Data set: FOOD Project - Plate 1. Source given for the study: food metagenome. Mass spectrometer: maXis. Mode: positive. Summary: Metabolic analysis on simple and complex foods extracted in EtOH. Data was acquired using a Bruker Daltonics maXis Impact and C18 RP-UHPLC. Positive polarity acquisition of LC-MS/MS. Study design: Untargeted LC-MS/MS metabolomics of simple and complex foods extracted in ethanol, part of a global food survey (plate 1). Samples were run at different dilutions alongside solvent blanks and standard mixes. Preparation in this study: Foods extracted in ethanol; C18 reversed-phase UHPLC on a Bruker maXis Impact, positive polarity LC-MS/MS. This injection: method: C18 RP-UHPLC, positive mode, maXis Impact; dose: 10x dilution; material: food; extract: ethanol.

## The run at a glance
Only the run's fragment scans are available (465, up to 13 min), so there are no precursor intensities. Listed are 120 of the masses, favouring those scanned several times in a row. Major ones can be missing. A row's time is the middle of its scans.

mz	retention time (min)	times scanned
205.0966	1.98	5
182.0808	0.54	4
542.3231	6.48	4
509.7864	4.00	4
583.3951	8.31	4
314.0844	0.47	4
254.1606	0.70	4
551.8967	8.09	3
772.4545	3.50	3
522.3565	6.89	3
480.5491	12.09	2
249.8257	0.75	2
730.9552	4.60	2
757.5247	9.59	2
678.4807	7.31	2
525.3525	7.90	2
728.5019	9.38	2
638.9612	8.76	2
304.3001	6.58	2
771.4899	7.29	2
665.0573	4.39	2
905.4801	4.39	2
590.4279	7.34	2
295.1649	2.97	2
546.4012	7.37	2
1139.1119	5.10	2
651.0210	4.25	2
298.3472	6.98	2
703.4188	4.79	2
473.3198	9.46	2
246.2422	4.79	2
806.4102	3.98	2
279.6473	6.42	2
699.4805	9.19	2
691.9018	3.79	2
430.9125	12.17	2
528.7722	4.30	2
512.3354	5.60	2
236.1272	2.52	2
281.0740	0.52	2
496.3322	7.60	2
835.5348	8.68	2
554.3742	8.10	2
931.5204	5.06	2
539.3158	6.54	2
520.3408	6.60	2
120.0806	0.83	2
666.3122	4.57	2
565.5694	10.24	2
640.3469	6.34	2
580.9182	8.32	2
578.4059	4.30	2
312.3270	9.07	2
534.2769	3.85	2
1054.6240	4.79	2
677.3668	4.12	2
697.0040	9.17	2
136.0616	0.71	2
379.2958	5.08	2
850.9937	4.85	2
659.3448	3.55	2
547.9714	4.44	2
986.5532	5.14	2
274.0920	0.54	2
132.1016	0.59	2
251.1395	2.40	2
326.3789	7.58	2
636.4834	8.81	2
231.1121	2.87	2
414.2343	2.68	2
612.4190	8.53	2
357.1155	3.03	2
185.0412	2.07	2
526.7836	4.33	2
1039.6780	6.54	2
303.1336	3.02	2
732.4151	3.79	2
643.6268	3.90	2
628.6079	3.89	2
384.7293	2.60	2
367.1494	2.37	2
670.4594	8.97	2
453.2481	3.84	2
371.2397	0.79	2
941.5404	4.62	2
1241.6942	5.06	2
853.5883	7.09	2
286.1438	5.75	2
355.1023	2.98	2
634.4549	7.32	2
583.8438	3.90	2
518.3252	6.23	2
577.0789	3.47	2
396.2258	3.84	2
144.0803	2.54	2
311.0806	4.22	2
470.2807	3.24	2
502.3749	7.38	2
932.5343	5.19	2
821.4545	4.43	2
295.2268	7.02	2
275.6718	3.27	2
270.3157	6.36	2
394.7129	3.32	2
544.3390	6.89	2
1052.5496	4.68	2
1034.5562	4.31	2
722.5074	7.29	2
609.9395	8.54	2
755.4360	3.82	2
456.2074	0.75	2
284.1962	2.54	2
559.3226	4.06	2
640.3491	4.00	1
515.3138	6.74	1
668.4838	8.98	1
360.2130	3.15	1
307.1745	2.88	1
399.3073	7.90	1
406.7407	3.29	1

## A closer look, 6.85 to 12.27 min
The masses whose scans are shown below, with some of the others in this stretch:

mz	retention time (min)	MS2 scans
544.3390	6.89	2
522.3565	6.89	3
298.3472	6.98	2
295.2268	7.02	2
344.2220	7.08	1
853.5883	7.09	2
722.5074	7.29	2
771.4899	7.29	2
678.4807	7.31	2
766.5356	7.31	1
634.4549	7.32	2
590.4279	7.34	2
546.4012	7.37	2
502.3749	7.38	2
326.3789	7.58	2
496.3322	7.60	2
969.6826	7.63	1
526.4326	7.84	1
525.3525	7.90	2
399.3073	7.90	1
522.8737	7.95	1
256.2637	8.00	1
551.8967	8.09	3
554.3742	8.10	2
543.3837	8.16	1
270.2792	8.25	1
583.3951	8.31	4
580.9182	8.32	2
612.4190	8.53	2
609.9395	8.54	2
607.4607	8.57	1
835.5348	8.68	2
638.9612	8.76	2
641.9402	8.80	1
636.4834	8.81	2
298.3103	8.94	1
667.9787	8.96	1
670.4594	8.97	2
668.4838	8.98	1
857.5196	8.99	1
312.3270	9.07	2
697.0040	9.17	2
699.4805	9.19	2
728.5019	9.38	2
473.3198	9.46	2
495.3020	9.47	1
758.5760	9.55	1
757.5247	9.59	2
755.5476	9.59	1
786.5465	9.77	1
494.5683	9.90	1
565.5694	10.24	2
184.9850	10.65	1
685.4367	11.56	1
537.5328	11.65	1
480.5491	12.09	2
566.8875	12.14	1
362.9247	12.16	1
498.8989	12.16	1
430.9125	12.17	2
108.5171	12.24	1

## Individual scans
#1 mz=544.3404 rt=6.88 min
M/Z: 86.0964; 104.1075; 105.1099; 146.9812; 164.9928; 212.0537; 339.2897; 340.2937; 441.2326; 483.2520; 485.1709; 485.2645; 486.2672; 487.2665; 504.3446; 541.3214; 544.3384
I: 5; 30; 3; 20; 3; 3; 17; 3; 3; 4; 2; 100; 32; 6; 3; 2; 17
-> Assigned product ions: 485.2645 C23H43NaO7P+, 339.2897 C21H39O3+, 146.9812 C2H5NaO4P+, 104.1075 C5H14NO+, 86.0964 C5H12N+. C26H52NNaO7P+; most likely C26H52NO7P as [M+Na]+. No structure assigned. Confidence 0.99.

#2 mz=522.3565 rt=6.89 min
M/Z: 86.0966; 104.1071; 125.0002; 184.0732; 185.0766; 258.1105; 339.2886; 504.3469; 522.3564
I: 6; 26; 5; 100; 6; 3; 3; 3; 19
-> Appears at about the same time as scan 1, and the two masses fit one molecule, C26H52NO7P, as [M+Na]+ there and [M+H]+ here. Peaks explained: 184.0732 C5H15NO4P+, 104.1071 C5H14NO+. [M+H]+ of LPC 18:1, C26H52NO7P (rule-based lipid annotation). Double-bond position and branching are not determined.

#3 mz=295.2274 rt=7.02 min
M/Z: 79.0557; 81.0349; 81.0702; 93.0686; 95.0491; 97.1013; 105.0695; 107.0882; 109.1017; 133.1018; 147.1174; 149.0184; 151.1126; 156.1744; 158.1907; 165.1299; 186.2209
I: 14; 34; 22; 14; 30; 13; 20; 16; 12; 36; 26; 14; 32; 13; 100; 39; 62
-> Best ion formula, uncertain: C18H31O3+. A better scan would help confirm this.

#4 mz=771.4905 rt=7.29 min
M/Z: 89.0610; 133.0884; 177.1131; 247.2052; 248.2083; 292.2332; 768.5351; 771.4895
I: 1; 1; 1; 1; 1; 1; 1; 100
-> Best ion formula, uncertain: C43H73NaO8P+. This ion alone may not settle the call.

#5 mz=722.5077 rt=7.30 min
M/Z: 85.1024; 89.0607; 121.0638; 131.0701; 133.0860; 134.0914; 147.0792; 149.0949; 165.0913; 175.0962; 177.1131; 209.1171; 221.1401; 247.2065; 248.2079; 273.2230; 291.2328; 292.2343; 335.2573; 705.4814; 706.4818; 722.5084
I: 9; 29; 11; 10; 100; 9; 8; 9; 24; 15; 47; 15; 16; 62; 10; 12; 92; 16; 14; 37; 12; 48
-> Losses from the precursor: NH3 to 705.4814. Peaks explained: 705.4814 C37H69O12+, 291.2328 C19H31O2+, 247.2065 C17H27O+, 177.1131 C8H17O4+, 133.0860 C6H13O3+, 89.0607 C4H9O2+. Tentatively CCCCCCCCCc1ccc(OCCOCCOCCOCCOCCOCCOCCOCCOCCOCCOCCO)cc1 or a related isomer (C37H68O12, [M+NH4]+). Confidence 0.52.
Candidates for C37H68O12 [M+NH4]+, with the chance of each: CCCCCCCCCc1ccc(OCCOCCOCCOCCOCCOCCOCCOCCOCCOCCOCCO)cc1, p=0.27; CCCCCCC(C)(C)c1ccc(OCCOCCOCCOCCOCCOCCOCCOCCOCCOCCOCCO)cc1, p=0.14; CCC(C)CCC(CC)c1ccc(OCCOCCOCCOCCOCCOCCOCCOCCOCCOCCOCCO)cc1, p=0.03; other, p=0.56

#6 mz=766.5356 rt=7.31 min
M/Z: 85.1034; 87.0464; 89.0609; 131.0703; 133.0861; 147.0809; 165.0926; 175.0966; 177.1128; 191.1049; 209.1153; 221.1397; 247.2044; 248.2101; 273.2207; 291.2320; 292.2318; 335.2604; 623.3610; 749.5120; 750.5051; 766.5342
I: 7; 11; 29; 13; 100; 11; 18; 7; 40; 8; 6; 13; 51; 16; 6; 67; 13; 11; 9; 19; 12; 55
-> Losses from the precursor: NH3 to 749.5120. Peaks explained: 291.2320 C19H31O2+, 247.2044 C17H27O+, 133.0861 C6H13O3+. Best ion formula, uncertain: C39H76NO13+. Confidence 0.59.
Candidates for C39H72O13 [M+NH4]+, with the chance of each: CCCCCCCCCc1ccc(OCCOCCOCCOCCOCCOCCOCCOCCOCCOCCOCCOCCO)cc1, p=0.48; other, p=0.52

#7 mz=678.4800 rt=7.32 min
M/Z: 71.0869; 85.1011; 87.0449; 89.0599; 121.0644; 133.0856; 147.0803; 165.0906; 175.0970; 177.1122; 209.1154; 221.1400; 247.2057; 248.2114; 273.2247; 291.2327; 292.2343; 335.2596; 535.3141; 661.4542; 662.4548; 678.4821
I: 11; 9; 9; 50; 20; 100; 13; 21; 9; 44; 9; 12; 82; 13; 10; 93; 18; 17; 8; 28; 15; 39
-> Losses from the precursor: NH3 to 661.4542. Peaks explained: 291.2327 C19H31O2+, 247.2057 C17H27O+, 133.0856 C6H13O3+. Tentatively CCCCCCCCCc1ccc(OCCOCCOCCOCCOCCOCCOCCOCCOCCOCCO)cc1 or a related isomer (C35H64O11, [M+NH4]+). Confidence 0.51.
Candidates for C35H64O11 [M+NH4]+, with the chance of each: CCCCCCCCCc1ccc(OCCOCCOCCOCCOCCOCCOCCOCCOCCOCCO)cc1, p=0.27; CCCCCCC(C)(C)c1ccc(OCCOCCOCCOCCOCCOCCOCCOCCOCCOCCO)cc1, p=0.16; CC(C)CC(C)CC(C)c1ccc(OCCOCCOCCOCCOCCOCCOCCOCCOCCOCCO)cc1, p=0.04; other, p=0.53

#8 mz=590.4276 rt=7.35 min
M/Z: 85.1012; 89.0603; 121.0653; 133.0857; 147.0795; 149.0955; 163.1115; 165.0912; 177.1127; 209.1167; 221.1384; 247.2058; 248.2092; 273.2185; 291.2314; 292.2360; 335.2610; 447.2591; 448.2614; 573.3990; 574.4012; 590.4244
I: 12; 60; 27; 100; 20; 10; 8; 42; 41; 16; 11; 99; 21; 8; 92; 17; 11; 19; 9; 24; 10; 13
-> Losses from the precursor: NH3 to 573.3990. Assigned product ions: 291.2314 C19H31O2+, 247.2058 C17H27O+. Tentatively CCCCCCCCCc1ccc(OCCOCCOCCOCCOCCOCCOCCOCCO)cc1 or a related isomer (C31H56O9, [M+NH4]+). Confidence 0.52.
Candidates for C31H56O9 [M+NH4]+, with the chance of each: CCCCCCCCCc1ccc(OCCOCCOCCOCCOCCOCCOCCOCCO)cc1, p=0.30; CCCCCCC(C)(C)c1ccc(OCCOCCOCCOCCOCCOCCOCCOCCO)cc1, p=0.20; other, p=0.50

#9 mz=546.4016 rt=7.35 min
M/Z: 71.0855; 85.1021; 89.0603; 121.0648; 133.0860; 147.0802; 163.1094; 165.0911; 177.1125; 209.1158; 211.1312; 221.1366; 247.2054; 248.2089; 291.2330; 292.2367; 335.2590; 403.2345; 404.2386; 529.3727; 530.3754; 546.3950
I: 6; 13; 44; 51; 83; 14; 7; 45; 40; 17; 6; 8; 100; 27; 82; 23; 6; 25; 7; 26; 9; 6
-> Losses from the precursor: NH3 to 529.3727. Tentatively CCCCCCCCCc1ccc(OCCOCCOCCOCCOCCOCCOCCO)cc1 or a related isomer (C29H52O8, [M+NH4]+). Confidence 0.51.
Candidates for C29H52O8 [M+NH4]+, with the chance of each: CCCCCCCCCc1ccc(OCCOCCOCCOCCOCCOCCOCCO)cc1, p=0.21; CCCCCCC(C)(C)c1ccc(OCCOCCOCCOCCOCCOCCOCCO)cc1, p=0.17; other, p=0.62

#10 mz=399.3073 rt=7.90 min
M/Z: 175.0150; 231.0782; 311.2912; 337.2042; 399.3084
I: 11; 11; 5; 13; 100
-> The ion is C21H44NaO5+. This ion alone may not settle the call.

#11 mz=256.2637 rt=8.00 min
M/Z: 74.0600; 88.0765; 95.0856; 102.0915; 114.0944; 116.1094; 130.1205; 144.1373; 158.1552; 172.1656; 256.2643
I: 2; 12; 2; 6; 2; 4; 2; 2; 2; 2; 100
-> Peaks explained: 144.1373 C8H18NO+, 102.0915 C5H12NO+, 88.0765 C4H10NO+, 74.0600 C3H8NO+. [M+H]+ of C16H33NO; probably Palmitamide, CCCCCCCCCCCCCCCC(N)=O or a near isomer. Confidence 0.74. Likely class: Fatty Acyls.

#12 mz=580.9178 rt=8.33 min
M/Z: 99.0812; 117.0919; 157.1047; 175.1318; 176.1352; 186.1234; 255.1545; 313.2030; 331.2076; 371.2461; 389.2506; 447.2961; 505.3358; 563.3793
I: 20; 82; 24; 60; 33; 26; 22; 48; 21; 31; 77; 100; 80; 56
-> Low-mass fragments fit 117.0919 C6H13O2+, 99.0812 C6H11O+.

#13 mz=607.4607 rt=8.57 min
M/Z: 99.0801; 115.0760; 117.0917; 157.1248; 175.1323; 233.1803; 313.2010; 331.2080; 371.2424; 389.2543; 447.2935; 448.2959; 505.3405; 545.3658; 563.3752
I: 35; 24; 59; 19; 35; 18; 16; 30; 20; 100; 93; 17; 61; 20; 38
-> Low-mass fragments fit 117.0917 C6H13O2+, 115.0760 C6H11O2+.

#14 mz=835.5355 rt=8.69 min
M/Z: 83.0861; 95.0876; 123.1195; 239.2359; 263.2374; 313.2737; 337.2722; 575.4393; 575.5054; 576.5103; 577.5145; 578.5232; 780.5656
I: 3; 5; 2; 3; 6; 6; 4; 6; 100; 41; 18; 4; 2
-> Assigned ions: 575.5054 C37H67O4+, 575.4393 C32H64O6P+, 313.2737 C19H37O3+, 263.2374 C18H31O+. Tentatively the lipid PI 34:2 (C43H79O13P, [M+H]+). Confidence 0.63.

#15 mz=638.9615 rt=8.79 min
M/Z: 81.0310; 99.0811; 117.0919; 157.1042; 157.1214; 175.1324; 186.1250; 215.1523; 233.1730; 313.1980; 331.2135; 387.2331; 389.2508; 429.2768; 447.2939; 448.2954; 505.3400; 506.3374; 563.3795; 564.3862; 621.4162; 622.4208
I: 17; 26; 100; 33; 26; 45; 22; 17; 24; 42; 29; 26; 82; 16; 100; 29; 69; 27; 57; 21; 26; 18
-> Low-mass fragments fit 117.0919 C6H13O2+, 99.0811 C6H11O+.

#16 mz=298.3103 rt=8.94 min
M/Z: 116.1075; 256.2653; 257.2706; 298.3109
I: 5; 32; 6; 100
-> Fragments: 256.2653 C16H34NO+, 116.1075 C6H14NO+. C19H40NO+; most likely C19H39NO as [M+H]+. No structure assigned. Confidence 0.99. Likely class: Fatty Acyls.
Candidates for C19H39NO [M+H]+, with the chance of each: Hexadecanoic acid propylamide, CCCCCCCCCCCCCCCC(=O)NCCC, p=0.15; Palmitoylisopropylamide, CCCCCCCCCCCCCCCC(=O)NC(C)C, p=0.09; other, p=0.76

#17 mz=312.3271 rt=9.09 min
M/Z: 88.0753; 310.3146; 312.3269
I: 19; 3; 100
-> C20H42NO+; most likely C20H41NO as [M+H]+. No structure assigned. Confidence 0.82.
Candidates for C20H41NO [M+H]+, with the chance of each: 4-hexadecylmorpholine, CCCCCCCCCCCCCCCCN1CCOCC1, p=0.34; other, p=0.66

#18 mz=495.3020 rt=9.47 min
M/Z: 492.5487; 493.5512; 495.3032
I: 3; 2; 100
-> Best ion formula, uncertain: C33H39N2O2+. A better scan would help confirm this.

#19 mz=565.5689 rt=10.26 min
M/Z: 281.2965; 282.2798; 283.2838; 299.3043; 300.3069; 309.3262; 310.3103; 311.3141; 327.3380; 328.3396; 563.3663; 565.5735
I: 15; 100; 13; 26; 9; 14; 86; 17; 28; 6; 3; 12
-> Peaks explained: 310.3103 C20H40NO+, 282.2798 C18H36NO+. [M+H]+ of C36H72N2O2; probably N-[2-(hexadecanoylamino)ethyl]octadecanamide, CCCCCCCCCCCCCCCCCC(=O)NCCNC(=O)CCCCCCCCCCCCCCC or a near isomer. Confidence 0.73.

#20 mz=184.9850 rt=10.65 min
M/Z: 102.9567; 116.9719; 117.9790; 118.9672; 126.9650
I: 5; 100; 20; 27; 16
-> Reads as inorganic or metal-containing ion. Confidence 0.80.

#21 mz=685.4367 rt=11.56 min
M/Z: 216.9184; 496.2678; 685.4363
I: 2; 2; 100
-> Best ion formula, uncertain: C42H63NaO4P+. This ion alone may not settle the call.

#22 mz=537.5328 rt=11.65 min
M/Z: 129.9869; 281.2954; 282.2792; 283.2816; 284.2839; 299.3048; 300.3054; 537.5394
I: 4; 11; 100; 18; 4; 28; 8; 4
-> Peaks explained: 299.3048 C18H39N2O+, 282.2792 C18H36NO+. Tentatively N-[2-(hexadecanoylamino)ethyl]hexadecanamide, CCCCCCCCCCCCCCCC(=O)NCCNC(=O)CCCCCCCCCCCCCCC or a related isomer (C34H68N2O2, [M+H]+). Confidence 0.68.

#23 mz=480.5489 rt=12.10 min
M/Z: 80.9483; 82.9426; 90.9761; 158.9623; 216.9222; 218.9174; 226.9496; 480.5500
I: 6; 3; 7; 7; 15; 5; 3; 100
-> Reads as inorganic or metal-containing ion. Confidence 0.80.

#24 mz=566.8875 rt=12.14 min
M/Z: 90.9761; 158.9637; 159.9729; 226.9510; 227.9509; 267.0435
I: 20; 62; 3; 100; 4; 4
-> Reads as salt cluster ion. Confidence 0.80.

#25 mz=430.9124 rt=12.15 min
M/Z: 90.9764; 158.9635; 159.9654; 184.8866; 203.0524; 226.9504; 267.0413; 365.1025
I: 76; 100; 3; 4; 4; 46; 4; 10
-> Reads as salt cluster ion. Confidence 0.80.

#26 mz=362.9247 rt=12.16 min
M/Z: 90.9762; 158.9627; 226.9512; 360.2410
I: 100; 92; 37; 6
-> Reads as salt cluster ion. Confidence 0.80.

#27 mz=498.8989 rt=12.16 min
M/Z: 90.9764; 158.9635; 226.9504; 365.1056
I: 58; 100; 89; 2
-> Reads as salt cluster ion. Confidence 0.96.

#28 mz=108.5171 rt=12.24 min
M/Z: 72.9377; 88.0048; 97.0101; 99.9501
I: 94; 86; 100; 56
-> Reads as inorganic or metal-containing ion. A better scan would help confirm this. Confidence 0.71.

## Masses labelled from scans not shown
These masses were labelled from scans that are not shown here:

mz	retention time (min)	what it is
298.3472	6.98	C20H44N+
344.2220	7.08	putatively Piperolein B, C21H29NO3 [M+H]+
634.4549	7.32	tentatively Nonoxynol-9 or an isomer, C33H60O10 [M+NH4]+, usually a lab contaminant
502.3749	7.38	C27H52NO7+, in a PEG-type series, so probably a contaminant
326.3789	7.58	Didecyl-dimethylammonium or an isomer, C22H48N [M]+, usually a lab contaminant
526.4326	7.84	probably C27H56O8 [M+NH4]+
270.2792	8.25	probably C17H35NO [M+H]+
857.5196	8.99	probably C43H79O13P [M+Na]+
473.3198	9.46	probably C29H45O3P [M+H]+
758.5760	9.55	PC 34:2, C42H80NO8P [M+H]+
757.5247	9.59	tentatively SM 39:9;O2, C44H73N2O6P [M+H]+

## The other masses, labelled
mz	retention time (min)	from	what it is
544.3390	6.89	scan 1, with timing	probably [M+Na]+ of the molecule that gives 522.3565 (LPC 18:1)
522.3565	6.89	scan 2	LPC 18:1, C26H52NO7P [M+H]+
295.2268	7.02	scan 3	tentatively C18H31O3+
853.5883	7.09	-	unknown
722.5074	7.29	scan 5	tentatively CCCCCCCCCc1ccc(OCCOCCOCCOCCOCCOCCOCCOCCOCCOCCOCCO)cc1 or an isomer, C37H68O12 [M+NH4]+, usually a lab contaminant
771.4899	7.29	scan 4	tentatively C43H73NaO8P+
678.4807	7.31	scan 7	tentatively CCCCCCCCCc1ccc(OCCOCCOCCOCCOCCOCCOCCOCCOCCOCCO)cc1 or an isomer, C35H64O11 [M+NH4]+, usually a lab contaminant
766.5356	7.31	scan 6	tentatively C39H76NO13+, in a PEG-type series, so probably a contaminant
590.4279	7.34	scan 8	tentatively CCCCCCCCCc1ccc(OCCOCCOCCOCCOCCOCCOCCOCCO)cc1 or an isomer, C31H56O9 [M+NH4]+, usually a lab contaminant
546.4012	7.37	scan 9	tentatively CCCCCCCCCc1ccc(OCCOCCOCCOCCOCCOCCOCCO)cc1 or an isomer, C29H52O8 [M+NH4]+, usually a lab contaminant
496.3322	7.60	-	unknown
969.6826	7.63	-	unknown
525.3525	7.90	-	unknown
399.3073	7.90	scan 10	probably C21H44NaO5+
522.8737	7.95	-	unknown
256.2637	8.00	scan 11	likely Palmitamide or an isomer, C16H33NO [M+H]+, usually a lab contaminant
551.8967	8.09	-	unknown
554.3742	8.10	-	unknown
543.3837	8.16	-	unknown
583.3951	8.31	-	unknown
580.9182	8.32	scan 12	unknown
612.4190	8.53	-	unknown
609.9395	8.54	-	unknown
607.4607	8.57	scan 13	unknown
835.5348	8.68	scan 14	tentatively PI 34:2, C43H79O13P [M+H]+
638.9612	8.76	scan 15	unknown
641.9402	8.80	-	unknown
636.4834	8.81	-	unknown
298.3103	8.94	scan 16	probably C19H39NO [M+H]+
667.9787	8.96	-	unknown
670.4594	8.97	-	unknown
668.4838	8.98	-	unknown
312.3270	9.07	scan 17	probably C20H41NO [M+H]+
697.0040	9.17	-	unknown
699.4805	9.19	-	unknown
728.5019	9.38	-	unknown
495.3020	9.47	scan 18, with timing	tentatively C33H39N2O2+, though it may just be [M+Na]+ of the molecule that gives 473.3198 (C29H45O3P)
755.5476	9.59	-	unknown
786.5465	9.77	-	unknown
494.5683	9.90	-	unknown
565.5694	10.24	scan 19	likely N-[2-(hexadecanoylamino)ethyl]octadecanamide or an isomer, C36H72N2O2 [M+H]+, usually a lab contaminant
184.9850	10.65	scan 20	probably an inorganic or metal-containing ion
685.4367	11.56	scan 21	tentatively C42H63NaO4P+
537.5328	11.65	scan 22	tentatively N-[2-(hexadecanoylamino)ethyl]hexadecanamide or an isomer, C34H68N2O2 [M+H]+, usually a lab contaminant
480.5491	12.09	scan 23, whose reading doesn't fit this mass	unknown
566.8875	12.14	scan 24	probably a salt cluster ion
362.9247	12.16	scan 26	probably a salt cluster ion
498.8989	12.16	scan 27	probably a salt cluster ion
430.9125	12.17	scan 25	probably a salt cluster ion
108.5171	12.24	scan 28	probably an inorganic or metal-containing ion

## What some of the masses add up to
- At 6.89 min, 2 masses probably come from one molecule, LPC 18:1 (C26H52NO7P): 522.3565 [M+H]+ and 544.3390 [M+Na]+.